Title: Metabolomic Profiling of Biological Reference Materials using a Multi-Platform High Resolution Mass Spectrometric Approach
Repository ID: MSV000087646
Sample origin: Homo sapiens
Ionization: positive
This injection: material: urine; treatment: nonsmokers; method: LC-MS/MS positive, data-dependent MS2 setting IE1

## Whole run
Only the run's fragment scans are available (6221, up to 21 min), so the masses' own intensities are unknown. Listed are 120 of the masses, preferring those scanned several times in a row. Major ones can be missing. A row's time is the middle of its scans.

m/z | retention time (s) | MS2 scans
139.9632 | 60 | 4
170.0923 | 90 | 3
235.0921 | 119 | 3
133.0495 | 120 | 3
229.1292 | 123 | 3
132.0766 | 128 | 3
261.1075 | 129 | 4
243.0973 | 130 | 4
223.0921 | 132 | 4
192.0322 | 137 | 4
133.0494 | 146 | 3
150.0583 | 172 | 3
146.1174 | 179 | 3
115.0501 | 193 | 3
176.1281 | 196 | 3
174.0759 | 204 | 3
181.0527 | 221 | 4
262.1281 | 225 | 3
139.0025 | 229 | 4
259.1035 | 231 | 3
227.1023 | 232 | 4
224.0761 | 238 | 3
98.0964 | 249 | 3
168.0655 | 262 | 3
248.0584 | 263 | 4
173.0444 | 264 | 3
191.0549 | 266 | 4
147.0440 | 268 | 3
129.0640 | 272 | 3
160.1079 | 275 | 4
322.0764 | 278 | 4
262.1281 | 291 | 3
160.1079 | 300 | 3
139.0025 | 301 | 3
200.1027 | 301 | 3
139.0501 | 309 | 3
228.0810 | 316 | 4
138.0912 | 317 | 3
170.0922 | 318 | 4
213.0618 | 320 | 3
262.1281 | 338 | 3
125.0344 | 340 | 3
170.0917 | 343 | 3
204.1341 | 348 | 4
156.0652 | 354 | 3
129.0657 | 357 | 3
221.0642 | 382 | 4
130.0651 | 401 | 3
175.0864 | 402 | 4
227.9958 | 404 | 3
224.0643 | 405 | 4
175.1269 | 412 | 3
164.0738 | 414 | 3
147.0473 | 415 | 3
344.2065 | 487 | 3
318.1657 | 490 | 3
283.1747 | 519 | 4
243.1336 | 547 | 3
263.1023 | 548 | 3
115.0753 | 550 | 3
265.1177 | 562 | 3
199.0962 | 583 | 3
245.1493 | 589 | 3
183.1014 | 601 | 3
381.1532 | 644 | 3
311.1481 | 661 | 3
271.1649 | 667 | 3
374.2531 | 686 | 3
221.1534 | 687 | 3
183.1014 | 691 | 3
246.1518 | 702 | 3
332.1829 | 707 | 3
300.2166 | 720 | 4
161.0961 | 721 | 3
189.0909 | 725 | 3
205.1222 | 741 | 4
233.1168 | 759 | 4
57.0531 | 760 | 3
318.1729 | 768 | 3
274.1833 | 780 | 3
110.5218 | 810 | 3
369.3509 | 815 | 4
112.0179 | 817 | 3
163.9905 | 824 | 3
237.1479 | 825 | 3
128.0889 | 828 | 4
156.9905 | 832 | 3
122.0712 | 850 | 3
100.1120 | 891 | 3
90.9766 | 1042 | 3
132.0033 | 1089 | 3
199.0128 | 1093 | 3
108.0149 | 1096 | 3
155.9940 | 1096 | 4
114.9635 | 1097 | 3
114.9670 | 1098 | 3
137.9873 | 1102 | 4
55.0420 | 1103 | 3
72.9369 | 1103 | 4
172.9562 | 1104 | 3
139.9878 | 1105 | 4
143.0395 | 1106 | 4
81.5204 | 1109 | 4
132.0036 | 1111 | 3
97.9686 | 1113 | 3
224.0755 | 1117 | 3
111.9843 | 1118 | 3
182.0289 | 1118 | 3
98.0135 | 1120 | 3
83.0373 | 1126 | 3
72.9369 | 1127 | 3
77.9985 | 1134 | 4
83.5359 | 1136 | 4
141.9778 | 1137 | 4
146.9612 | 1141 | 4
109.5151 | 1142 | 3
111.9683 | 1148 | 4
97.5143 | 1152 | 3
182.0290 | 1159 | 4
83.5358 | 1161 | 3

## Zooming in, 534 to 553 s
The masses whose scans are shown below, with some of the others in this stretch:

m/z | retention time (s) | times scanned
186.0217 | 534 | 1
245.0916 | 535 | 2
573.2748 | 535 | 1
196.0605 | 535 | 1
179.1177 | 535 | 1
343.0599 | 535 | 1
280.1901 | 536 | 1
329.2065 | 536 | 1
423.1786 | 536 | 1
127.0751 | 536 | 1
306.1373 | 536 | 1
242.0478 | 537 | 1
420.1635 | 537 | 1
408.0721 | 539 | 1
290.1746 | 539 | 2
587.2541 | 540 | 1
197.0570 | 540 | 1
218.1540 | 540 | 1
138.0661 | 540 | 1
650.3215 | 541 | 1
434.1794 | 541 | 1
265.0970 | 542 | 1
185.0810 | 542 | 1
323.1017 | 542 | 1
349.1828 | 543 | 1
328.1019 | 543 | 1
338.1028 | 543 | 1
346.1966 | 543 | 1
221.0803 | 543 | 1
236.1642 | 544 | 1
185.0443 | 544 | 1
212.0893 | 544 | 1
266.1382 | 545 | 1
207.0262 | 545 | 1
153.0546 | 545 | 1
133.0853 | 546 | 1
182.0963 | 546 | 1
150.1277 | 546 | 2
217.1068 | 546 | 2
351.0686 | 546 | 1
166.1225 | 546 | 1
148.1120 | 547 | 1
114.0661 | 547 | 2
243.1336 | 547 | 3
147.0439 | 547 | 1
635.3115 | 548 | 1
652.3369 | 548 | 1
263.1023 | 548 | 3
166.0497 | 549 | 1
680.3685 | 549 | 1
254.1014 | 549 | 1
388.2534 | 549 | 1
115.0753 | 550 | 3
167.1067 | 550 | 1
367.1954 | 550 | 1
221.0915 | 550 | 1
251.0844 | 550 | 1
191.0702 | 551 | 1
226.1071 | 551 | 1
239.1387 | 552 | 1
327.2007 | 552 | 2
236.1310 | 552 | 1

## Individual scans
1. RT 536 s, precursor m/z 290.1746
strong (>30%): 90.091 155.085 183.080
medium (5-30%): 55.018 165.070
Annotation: Tentative composition C17H24NO3+. Another ion of the same compound would help confirm this. Some main peaks are unassigned, so the spectrum may be mixed.

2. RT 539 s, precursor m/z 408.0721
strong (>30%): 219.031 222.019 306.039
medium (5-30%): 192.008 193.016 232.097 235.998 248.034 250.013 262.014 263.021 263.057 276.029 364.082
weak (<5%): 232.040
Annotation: Losses from the precursor: CO2 to 364.082. Candidate ion formulas, none certain: C21H14NO8+, score 0.13.

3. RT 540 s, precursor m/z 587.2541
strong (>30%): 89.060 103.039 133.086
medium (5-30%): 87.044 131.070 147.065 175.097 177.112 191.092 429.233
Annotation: Candidate ion formulas, none certain: C24H43O16+, score 0.86. If right, neutral C24H42O16, [M+H]+. Under C24H43O16+: assigned ions: 429.233 C18H37O11+, 191.092 C8H15O5+, 177.112 C8H17O4+, 175.097 C8H15O4+, 147.065 C6H11O4+, 133.086 C6H13O3+, 131.070 C6H11O3+, 103.039 C4H7O3+, 89.060 C4H9O2+, 87.044 C4H7O2+.

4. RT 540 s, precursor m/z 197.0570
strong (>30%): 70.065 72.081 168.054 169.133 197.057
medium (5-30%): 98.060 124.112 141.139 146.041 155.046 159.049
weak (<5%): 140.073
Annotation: Small ions: 98.060 C5H8NO+, 70.065 C4H8N+. Often a marker: 70.065 (proline immonium); isomers are possible.

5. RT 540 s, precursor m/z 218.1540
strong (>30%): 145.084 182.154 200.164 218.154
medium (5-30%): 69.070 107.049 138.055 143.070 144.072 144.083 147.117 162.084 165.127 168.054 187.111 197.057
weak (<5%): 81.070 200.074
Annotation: Tentative composition C14H20NO+. Another ion of the same compound would help confirm this.

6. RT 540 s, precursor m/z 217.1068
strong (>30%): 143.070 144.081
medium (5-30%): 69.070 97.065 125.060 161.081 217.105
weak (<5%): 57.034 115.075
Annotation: The ion is C10H17O5+. This scan alone may not settle the call.

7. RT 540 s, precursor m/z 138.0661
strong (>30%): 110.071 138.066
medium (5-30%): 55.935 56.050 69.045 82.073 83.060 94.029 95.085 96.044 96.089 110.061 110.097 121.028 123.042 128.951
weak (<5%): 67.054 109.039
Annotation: Likely formula C6H7N3O ([M+H]+, ion C6H8N3O+).
Peak assignments: 56.050 C3H6N+; 67.054 C5H7+; 69.045 C3H5N2+; 83.060 C4H7N2+; 94.029 C5H4NO+; 96.044 C5H6NO+; 109.039 C5H5N2O+; 110.071 C5H8N3+; 123.042 C5H5N3O+•; 138.066 C6H8N3O+ precursor

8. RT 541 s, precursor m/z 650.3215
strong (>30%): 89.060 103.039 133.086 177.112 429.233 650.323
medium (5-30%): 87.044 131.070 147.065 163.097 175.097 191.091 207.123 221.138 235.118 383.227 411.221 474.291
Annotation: Tentative composition C26H52NO17+.
Peak assignments: 87.044 C4H7O2+; 89.060 C4H9O2+; 103.039 C4H7O3+; 131.070 C6H11O3+; 133.086 C6H13O3+; 147.065 C6H11O4+; 163.097 C7H15O4+; 175.097 C8H15O4+; 177.112 C8H17O4+; 191.091 C8H15O5+; 207.123 C9H19O5+; 221.138 C10H21O5+; 235.118 C10H19O6+; 383.227 C17H35O9+; 411.221 C18H35O10+; 429.233 C18H37O11+; 474.291 C20H44NO11+; 650.323 C26H52NO17+ precursor

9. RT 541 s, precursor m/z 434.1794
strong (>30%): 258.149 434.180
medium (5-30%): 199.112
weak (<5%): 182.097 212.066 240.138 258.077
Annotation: Tentative composition C22H28NO8+.
Peak assignments: 182.097 C13H12N+; 199.112 C14H15O+; 240.138 C16H18NO+; 258.149 C16H20NO2+; 434.180 C22H28NO8+ precursor

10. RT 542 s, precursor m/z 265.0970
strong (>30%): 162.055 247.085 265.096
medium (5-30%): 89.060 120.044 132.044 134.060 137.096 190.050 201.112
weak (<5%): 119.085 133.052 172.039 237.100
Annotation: Likely formula C16H12N2O2 ([M+H]+, ion C16H13N2O2+).
Chance of each structure for C16H12N2O2 [M+H]+: 2-(3-oxo-1,2-dihydroindol-2-yl)-1,2-dihydroindol-3-one, O=C1c2ccccc2NC1C1Nc2ccccc2C1=O, p=0.11; 1-(3-oxo-1,2-dihydroindol-2-yl)-2H-indol-3-one, O=C1CN(C2Nc3ccccc3C2=O)c2ccccc21, p=0.03; something else, p=0.86
Peak assignments: 120.044 C7H6NO+; 132.044 C8H6NO+; 134.060 C8H8NO+; 162.055 C9H8NO2+; 172.039 C10H6NO2+; 265.096 C16H13N2O2+ precursor

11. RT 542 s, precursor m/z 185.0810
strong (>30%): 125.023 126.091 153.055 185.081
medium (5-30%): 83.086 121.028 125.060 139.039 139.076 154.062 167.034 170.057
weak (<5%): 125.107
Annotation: Likely formula C9H12O4 ([M+H]+, ion C9H13O4+).
Chance of each structure for C9H12O4 [M+H]+: 3,4,5-Trimethoxyphenol, COc1cc(O)cc(OC)c1OC, p=0.19; 2,4,5-trimethoxyphenol, COc1cc(OC)c(OC)cc1O, p=0.08; 2,3,5-trimethoxyphenol, COc1cc(O)c(OC)c(OC)c1, p=0.06; 2,4,6-Trimethoxyphenol, COc1cc(OC)c(O)c(OC)c1, p=0.04; something else, p=0.63
Peak assignments: 83.086 C6H11+; 121.028 C7H5O2+; 125.023 C6H5O3+; 125.060 C7H9O2+; 139.039 C7H7O3+; 139.076 C8H11O2+; 153.055 C8H9O3+; 154.062 C8H10O3+•; 170.057 C8H10O4+•; 185.081 C9H13O4+ precursor

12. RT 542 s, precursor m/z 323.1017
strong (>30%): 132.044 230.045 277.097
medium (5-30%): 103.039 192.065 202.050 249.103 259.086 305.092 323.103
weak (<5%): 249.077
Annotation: Losses from the precursor: CH2O2 to 277.097. Candidate ion formulas, none certain: C18H15N2O4+, score 0.85; C10H19N4O6S+, score 0.12. If right, neutral C18H14N2O4, [M+H]+. Under C18H15N2O4+: assigned ions: 305.092 C18H13N2O3+, 277.097 C17H13N2O2+, 259.086 C17H11N2O+, 249.103 C16H13N2O+, 230.045 C12H8NO4+, 202.050 C11H8NO3+, 192.065 C10H10NO3+, 132.044 C8H6NO+, 103.039 C4H7O3+.

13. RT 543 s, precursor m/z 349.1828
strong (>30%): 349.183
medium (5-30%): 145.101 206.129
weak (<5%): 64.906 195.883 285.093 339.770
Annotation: C14H30O8, seen as [M+Na]+; assigned to heptaethylene glycol, OCCOCCOCCOCCOCCOCCOCCO. Another ion of the same compound would help confirm this.
Peak assignments: 145.101 C11H13+; 206.129 C13H18O2+•; 349.183 C14H30NaO8+ precursor

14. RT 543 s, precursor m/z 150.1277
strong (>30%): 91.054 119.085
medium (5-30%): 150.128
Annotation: The ion is C10H16N+.
Peak assignments: 91.054 C7H7+; 119.085 C9H11+; 150.128 C10H16N+ precursor

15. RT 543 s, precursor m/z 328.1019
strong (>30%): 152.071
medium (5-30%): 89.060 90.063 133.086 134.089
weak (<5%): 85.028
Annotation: Level 4: C14H17NO8 | [M+H]+.
Peak assignments: 85.028 C4H5O2+; 89.060 C4H9O2+; 133.086 C6H13O3+; 152.071 C8H10NO2+

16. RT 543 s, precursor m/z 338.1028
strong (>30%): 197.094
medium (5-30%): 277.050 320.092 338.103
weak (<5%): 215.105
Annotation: Candidate ion formulas, none certain: C14H21NNaO5S+, score 0.27; C17H18ClN3NaO+, score 0.12.

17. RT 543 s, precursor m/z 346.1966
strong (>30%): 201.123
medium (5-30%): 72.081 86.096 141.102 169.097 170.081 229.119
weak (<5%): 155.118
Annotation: Likely formula C15H27N3O6 ([M+H]+, ion C15H28N3O6+).
Chance of each structure for C15H27N3O6 [M+H]+: Leu-Asp-Val, CC(C)CC(N)C(=O)NC(CC(=O)O)C(=O)NC(C(=O)O)C(C)C, p=0.14; Asp-Leu-Val, CC(C)CC(NC(=O)C(N)CC(=O)O)C(=O)NC(C(=O)O)C(C)C, p=0.13; Asp-Ile-Val, CCC(C)C(NC(=O)C(N)CC(=O)O)C(=O)NC(C(=O)O)C(C)C, p=0.08; Ile-Asp-Val, CCC(C)C(N)C(=O)NC(CC(=O)O)C(=O)NC(C(=O)O)C(C)C, p=0.05; something else, p=0.60
Peak assignments: 72.081 C4H10N+; 86.096 C5H12N+; 141.102 C7H13N2O+; 155.118 C8H15N2O+; 169.097 C8H13N2O2+; 170.081 C8H12NO3+; 201.123 C9H17N2O3+; 229.119 C10H17N2O4+

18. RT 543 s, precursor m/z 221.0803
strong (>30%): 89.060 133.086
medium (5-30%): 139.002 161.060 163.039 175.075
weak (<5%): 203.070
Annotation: The ion is C12H13O4+.
Peak assignments: 89.060 C4H9O2+; 161.060 C10H9O2+; 163.039 C9H7O3+; 175.075 C11H11O2+; 203.070 C12H11O3+

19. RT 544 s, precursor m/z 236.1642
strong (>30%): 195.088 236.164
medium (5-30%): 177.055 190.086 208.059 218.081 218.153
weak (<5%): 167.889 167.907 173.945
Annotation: The ion is C14H22NO2+. This scan alone may not settle the call.

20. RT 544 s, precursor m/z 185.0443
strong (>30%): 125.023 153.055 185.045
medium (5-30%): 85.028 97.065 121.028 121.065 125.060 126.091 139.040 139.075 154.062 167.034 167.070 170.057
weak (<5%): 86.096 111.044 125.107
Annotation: The ion is C8H9O5+.
Peak assignments: 85.028 C4H5O2+; 97.065 C6H9O+; 111.044 C6H7O2+; 121.028 C7H5O2+; 125.023 C6H5O3+; 139.040 C7H7O3+; 167.034 C8H7O4+; 185.045 C8H9O5+ precursor

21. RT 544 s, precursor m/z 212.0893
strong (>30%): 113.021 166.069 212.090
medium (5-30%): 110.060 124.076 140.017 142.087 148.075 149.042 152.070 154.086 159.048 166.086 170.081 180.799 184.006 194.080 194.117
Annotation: Tentative composition C8H15NNaO4+. This scan alone may not settle the call.

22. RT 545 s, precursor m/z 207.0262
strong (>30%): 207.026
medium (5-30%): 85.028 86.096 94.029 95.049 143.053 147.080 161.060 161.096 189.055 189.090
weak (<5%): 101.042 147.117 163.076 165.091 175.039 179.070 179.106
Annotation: Small ions: 95.049 C6H7O+, 85.028 C4H5O2+.

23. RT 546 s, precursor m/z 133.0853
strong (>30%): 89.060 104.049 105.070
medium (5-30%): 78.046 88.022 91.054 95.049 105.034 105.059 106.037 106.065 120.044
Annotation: The ion is C6H13O3+. This scan alone may not settle the call.

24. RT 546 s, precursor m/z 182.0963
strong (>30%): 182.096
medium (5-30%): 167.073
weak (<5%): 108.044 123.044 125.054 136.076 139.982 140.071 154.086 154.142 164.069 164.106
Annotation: Likely formula C13H11N ([M+H]+, ion C13H12N+). Class: Indoles and derivatives.
Peak assignments: 167.073 C12H9N+•; 182.096 C13H12N+ precursor

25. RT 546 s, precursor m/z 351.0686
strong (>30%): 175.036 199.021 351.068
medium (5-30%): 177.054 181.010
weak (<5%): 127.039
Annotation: Likely formula C14H16O9 ([M+Na]+, ion C14H16NaO9+). Class: Organooxygen compounds.
Chance of each structure for C14H16O9 [M+Na]+: O=C(O)Cc1cccc(OC2OC(C(=O)O)C(O)C(O)C2O)c1, p=0.05; CC(=O)c1ccc(OC2OC(C(=O)O)C(O)C(O)C2O)cc1O, p=0.05; O=C(O)Cc1ccc(OC2OC(C(=O)O)C(O)C(O)C2O)cc1, p=0.04; something else, p=0.86
Peak assignments: 127.039 C6H7O3+; 175.036 C8H8NaO3+; 177.054 C10H9O3+; 181.010 C6H6NaO5+; 199.021 C6H8NaO6+; 351.068 C14H16NaO9+ precursor

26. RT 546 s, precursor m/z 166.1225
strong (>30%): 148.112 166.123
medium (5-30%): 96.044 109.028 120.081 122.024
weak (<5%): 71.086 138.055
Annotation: The ion is C10H16NO+.
Peak assignments: 71.086 C5H11+; 96.044 C5H6NO+; 120.081 C8H10N+; 148.112 C10H14N+; 166.123 C10H16NO+ precursor

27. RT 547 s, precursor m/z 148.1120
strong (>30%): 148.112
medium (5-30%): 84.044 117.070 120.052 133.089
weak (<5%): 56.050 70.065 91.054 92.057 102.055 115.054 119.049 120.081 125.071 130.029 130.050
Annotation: The ion is C10H14N+.

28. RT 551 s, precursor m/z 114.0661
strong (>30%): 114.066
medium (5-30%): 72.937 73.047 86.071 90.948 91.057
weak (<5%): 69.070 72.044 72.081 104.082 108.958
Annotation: Tentative composition C4H8N3O+. This spectrum alone may not be enough to confirm it.

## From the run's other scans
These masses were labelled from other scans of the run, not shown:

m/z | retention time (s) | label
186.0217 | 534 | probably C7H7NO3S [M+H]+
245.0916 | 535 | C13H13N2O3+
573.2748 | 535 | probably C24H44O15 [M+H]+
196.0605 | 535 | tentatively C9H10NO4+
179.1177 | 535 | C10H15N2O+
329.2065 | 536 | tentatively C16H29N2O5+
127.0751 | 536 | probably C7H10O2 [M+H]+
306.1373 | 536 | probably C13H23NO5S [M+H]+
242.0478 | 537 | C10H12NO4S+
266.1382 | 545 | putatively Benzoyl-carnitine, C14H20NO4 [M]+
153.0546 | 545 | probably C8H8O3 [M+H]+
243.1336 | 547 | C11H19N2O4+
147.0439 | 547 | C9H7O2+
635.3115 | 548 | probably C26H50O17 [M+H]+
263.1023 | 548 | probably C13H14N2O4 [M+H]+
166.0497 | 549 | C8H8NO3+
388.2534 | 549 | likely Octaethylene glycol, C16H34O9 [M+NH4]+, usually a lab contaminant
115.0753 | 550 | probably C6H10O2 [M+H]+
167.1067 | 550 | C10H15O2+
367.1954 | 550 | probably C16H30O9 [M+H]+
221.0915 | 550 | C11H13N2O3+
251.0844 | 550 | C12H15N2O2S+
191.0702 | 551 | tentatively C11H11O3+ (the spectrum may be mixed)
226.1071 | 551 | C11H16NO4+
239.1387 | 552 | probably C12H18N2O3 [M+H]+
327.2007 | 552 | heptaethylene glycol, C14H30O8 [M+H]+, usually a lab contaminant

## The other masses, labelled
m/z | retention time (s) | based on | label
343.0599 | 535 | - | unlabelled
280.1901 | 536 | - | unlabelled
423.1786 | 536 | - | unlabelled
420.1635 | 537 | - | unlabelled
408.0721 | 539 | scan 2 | unlabelled
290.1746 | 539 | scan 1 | tentatively C17H24NO3+ (the spectrum may be mixed)
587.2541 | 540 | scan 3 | unlabelled
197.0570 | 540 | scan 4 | unlabelled
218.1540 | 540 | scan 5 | tentatively C14H20NO+
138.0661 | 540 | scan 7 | probably C6H7N3O [M+H]+
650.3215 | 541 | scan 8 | tentatively C26H52NO17+
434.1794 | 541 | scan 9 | tentatively C22H28NO8+
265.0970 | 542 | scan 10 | probably C16H12N2O2 [M+H]+
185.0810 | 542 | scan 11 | probably C9H12O4 [M+H]+
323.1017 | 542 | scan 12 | unlabelled
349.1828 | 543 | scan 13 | likely heptaethylene glycol, C14H30O8 [M+Na]+, usually a lab contaminant
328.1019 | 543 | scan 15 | probably C14H17NO8 [M+H]+
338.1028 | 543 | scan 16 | unlabelled
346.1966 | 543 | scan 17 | probably C15H27N3O6 [M+H]+
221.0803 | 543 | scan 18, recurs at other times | C12H13O4+ (perhaps background, or a peak's tail)
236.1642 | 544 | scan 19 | probably C14H22NO2+
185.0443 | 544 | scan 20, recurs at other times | C8H9O5+ (perhaps background, or a peak's tail)
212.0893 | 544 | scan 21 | tentatively C8H15NNaO4+
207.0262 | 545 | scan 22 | unlabelled
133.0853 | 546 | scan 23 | probably C6H13O3+
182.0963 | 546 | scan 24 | probably C13H11N [M+H]+
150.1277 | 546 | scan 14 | C10H16N+
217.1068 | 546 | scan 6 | probably C10H17O5+
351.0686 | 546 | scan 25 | probably C14H16O9 [M+Na]+
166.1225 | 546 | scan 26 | C10H16NO+
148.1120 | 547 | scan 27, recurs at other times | probably C10H14N+ (perhaps background, or a peak's tail)
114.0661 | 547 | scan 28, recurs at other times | tentatively C4H8N3O+ (perhaps background, or a peak's tail)
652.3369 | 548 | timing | probably [M+NH4]+ of the molecule that gives 635.3115 (C26H50O17)
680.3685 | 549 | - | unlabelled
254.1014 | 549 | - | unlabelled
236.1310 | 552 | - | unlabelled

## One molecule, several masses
- At 548 s, 2 masses probably come from one molecule, C26H50O17: 635.3115 [M+H]+ and 652.3369 [M+NH4]+.